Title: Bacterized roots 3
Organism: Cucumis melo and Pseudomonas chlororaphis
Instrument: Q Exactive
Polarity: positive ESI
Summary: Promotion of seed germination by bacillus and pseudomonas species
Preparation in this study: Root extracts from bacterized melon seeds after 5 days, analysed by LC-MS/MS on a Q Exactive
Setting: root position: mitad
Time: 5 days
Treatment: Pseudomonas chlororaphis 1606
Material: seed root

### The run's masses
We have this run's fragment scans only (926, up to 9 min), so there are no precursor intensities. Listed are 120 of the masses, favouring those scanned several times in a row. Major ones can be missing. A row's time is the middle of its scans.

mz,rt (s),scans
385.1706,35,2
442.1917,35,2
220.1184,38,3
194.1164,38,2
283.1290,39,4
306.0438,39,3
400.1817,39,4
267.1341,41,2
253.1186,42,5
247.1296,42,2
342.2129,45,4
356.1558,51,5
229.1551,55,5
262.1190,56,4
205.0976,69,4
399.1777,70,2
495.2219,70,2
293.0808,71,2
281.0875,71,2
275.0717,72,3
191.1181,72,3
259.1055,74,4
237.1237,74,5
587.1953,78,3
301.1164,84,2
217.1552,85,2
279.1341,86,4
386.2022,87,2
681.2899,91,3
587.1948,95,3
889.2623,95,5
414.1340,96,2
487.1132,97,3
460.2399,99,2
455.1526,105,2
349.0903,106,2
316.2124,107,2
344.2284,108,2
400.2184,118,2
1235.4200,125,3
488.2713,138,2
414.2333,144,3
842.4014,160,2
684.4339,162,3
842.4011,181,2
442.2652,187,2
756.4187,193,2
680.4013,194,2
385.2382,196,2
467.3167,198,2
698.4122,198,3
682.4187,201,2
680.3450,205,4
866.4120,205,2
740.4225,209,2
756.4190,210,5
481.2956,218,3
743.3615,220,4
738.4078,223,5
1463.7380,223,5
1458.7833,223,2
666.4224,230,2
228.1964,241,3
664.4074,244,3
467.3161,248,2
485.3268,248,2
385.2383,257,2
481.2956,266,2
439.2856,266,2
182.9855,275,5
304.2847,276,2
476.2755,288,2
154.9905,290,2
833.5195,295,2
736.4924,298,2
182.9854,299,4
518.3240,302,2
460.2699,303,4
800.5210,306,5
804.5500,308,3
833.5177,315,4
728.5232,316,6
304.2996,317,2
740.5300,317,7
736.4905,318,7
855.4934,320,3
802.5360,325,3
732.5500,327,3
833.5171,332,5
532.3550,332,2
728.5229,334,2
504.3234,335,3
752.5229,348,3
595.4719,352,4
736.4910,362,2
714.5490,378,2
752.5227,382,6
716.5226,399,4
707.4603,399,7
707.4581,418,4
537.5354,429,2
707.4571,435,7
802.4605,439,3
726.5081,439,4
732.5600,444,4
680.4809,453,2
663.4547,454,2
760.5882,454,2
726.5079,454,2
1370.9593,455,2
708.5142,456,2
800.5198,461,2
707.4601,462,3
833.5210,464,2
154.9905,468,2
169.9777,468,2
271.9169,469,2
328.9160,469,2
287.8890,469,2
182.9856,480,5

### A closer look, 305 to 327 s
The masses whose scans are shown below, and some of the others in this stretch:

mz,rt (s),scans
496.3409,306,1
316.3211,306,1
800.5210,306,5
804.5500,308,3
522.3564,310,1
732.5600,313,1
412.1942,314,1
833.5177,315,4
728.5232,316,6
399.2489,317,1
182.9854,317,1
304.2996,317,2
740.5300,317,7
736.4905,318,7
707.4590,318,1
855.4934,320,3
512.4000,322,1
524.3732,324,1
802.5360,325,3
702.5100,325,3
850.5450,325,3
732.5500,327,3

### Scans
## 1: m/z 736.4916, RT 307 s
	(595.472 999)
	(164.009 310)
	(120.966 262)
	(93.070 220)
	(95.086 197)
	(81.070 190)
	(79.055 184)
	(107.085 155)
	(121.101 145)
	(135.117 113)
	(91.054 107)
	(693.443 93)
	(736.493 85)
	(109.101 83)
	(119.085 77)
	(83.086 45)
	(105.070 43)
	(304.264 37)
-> Level 3: PE 36:6 | C41H70NO8P | [M+H]+.
Annotated peaks: 79.055 = C6H7+; 81.070 = C6H9+; 83.086 = C6H11+; 91.054 = C7H7+; 93.070 = C7H9+; 95.086 = C7H11+; 105.070 = C8H9+; 107.085 = C8H11+; 109.101 = C8H13+; 119.085 = C9H11+; 121.101 = C9H13+; 135.117 = C10H15+; 595.472 = C39H63O4+; 736.493 = C41H71NO8P+ precursor

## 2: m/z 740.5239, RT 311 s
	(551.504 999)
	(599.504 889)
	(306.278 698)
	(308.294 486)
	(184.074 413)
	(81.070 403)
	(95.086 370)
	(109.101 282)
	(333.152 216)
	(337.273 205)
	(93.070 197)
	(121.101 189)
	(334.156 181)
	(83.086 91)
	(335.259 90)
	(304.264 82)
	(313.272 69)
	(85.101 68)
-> Ion formula C41H75NO8P+; adduct and structure open. Class: Glycerophospholipids.
Annotated peaks: 81.070 = C6H9+; 83.086 = C6H11+; 85.101 = C6H13+; 93.070 = C7H9+; 95.086 = C7H11+; 109.101 = C8H13+; 121.101 = C9H13+; 184.074 = C5H15NO4P+; 304.264 = C20H34NO+; 306.278 = C20H36NO+; 308.294 = C20H38NO+; 334.156 = C18H25NO3P+; 335.259 = C21H35O3+; 337.273 = C21H37O3+; 551.504 = C35H67O4+; 599.504 = C39H67O4+

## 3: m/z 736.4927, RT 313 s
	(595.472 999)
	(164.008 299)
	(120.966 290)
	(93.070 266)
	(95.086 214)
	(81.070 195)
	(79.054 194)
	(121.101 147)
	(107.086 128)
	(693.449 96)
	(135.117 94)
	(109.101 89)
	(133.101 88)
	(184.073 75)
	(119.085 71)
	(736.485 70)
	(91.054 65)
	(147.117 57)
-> Ion formula C39H72NNaO8P+; adduct and structure open. Class: Glycerophospholipids.
Annotated peaks: 79.054 = C6H7+; 81.070 = C6H9+; 91.054 = C7H7+; 93.070 = C7H9+; 95.086 = C7H11+; 107.086 = C8H11+; 109.101 = C8H13+; 119.085 = C9H11+; 121.101 = C9H13+; 133.101 = C10H13+; 135.117 = C10H15+; 147.117 = C11H15+; 164.008 = C2H8NNaO4P+; 693.449 = C37H67NaO8P+ (loss of C2H5N); 736.485 = C39H72NNaO8P+ precursor

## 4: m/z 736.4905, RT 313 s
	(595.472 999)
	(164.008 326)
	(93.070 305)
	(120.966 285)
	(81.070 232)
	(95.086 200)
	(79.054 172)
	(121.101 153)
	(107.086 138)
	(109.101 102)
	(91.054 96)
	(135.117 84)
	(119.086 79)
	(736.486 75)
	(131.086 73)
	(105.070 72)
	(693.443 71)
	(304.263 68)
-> Ion formula C41H71NO8P+; adduct and structure open. Class: Glycerophospholipids.
Annotated peaks: 79.054 = C6H7+; 81.070 = C6H9+; 91.054 = C7H7+; 93.070 = C7H9+; 95.086 = C7H11+; 105.070 = C8H9+; 107.086 = C8H11+; 109.101 = C8H13+; 119.086 = C9H11+; 121.101 = C9H13+; 131.086 = C10H11+; 135.117 = C10H15+; 304.263 = C20H34NO+; 595.472 = C39H63O4+; 736.486 = C41H71NO8P+ precursor

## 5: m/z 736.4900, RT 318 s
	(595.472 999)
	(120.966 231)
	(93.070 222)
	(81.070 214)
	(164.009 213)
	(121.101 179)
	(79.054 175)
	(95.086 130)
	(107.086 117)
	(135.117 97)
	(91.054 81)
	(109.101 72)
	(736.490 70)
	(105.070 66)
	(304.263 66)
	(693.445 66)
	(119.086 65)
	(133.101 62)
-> Ion formula C41H71NO8P+; adduct and structure open. Class: Glycerophospholipids.
Annotated peaks: 79.054 = C6H7+; 81.070 = C6H9+; 91.054 = C7H7+; 93.070 = C7H9+; 95.086 = C7H11+; 105.070 = C8H9+; 107.086 = C8H11+; 109.101 = C8H13+; 119.086 = C9H11+; 121.101 = C9H13+; 133.101 = C10H13+; 135.117 = C10H15+; 304.263 = C20H34NO+; 595.472 = C39H63O4+; 736.490 = C41H71NO8P+ precursor

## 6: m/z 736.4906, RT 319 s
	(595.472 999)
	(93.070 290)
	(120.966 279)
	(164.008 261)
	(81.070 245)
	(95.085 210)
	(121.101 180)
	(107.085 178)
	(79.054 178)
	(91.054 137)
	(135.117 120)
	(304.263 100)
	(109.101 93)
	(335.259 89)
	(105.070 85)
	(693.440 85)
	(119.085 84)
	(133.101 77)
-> Ion formula C41H71NO8P+; adduct and structure open. Class: Glycerophospholipids.
Annotated peaks: 79.054 = C6H7+; 81.070 = C6H9+; 91.054 = C7H7+; 93.070 = C7H9+; 95.085 = C7H11+; 105.070 = C8H9+; 107.085 = C8H11+; 109.101 = C8H13+; 119.085 = C9H11+; 121.101 = C9H13+; 133.101 = C10H13+; 135.117 = C10H15+; 304.263 = C20H34NO+; 335.259 = C21H35O3+; 595.472 = C39H63O4+

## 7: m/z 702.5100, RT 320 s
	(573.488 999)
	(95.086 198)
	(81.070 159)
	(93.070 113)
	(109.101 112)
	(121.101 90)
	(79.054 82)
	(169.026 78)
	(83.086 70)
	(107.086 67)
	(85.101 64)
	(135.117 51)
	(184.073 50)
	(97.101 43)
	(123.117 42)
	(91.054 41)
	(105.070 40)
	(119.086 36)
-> Ion formula C38H73NO8P+; adduct and structure open. Class: Glycerophospholipids.
Annotated peaks: 79.054 = C6H7+; 81.070 = C6H9+; 83.086 = C6H11+; 85.101 = C6H13+; 91.054 = C7H7+; 93.070 = C7H9+; 95.086 = C7H11+; 97.101 = C7H13+; 105.070 = C8H9+; 107.086 = C8H11+; 109.101 = C8H13+; 121.101 = C9H13+; 123.117 = C9H15+; 135.117 = C10H15+; 169.026 = C4H10O5P+; 184.073 = C5H15NO4P+; 573.488 = C37H65O4+

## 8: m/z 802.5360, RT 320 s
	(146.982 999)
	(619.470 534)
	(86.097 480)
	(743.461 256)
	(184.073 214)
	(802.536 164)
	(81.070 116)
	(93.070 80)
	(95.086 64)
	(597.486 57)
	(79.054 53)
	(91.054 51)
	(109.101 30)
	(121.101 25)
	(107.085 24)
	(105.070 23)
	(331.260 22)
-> [M+Na]+ of PC 36:5, C44H78NO8P.
Annotated peaks: 79.054 = C6H7+; 81.070 = C6H9+; 86.097 = C5H12N+; 91.054 = C7H7+; 93.070 = C7H9+; 95.086 = C7H11+; 146.982 = C2H5NaO4P+; 743.461 = C41H69NaO8P+ (loss of C3H9N); 802.536 = C44H78NNaO8P+ precursor

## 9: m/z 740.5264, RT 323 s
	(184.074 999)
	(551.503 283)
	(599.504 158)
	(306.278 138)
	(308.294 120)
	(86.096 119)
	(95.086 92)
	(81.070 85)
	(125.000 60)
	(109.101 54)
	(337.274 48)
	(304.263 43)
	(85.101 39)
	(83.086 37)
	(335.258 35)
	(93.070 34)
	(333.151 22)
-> Ion formula C41H75NO8P+; adduct and structure open. Class: Glycerophospholipids.
Annotated peaks: 81.070 = C6H9+; 86.096 = C5H12N+; 95.086 = C7H11+; 109.101 = C8H13+; 125.000 = C2H6O4P+; 184.074 = C5H15NO4P+; 304.263 = C20H34NO+; 306.278 = C20H36NO+; 308.294 = C20H38NO+; 337.274 = C21H37O3+; 551.503 = C35H67O4+; 599.504 = C39H67O4+

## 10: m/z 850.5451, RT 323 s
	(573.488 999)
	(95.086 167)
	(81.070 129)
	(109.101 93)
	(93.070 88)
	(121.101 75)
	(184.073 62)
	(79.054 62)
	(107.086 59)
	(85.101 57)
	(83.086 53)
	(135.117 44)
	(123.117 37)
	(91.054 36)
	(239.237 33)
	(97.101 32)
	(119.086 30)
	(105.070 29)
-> Fragments are those of a phosphatidylinositol. Mass fits PI 34:3, C43H77O13P, as [M+NH4]+.
Annotated peaks: 79.054 = C6H7+; 81.070 = C6H9+; 83.086 = C6H11+; 85.101 = C6H13+; 93.070 = C7H9+; 95.086 = C7H11+; 107.086 = C8H11+; 109.101 = C8H13+; 121.101 = C9H13+; 135.117 = C10H15+; 573.488 = C37H65O4+

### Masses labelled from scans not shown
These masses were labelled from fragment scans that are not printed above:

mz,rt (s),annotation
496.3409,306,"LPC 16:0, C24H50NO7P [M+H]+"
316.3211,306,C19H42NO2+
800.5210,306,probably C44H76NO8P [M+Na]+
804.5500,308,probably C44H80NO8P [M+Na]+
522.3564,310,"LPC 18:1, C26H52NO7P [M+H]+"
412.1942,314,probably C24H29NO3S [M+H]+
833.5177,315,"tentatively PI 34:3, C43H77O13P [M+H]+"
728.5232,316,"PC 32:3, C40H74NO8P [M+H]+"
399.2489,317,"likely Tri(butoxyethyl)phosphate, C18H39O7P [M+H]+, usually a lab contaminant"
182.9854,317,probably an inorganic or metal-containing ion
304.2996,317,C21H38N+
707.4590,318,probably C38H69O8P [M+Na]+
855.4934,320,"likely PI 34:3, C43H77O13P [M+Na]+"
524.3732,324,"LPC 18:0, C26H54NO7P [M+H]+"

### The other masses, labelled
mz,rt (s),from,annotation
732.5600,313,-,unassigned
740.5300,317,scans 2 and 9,C41H75NO8P+
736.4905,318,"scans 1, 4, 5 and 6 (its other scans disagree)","PE 36:6, C41H70NO8P [M+H]+"
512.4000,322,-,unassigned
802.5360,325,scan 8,"PC 36:5, C44H78NO8P [M+Na]+"
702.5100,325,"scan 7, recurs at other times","C38H73NO8P+ (perhaps background, or a peak's tail)"
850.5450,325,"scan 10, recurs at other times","PI 34:3, C43H77O13P [M+NH4]+ (perhaps background, or a peak's tail)"
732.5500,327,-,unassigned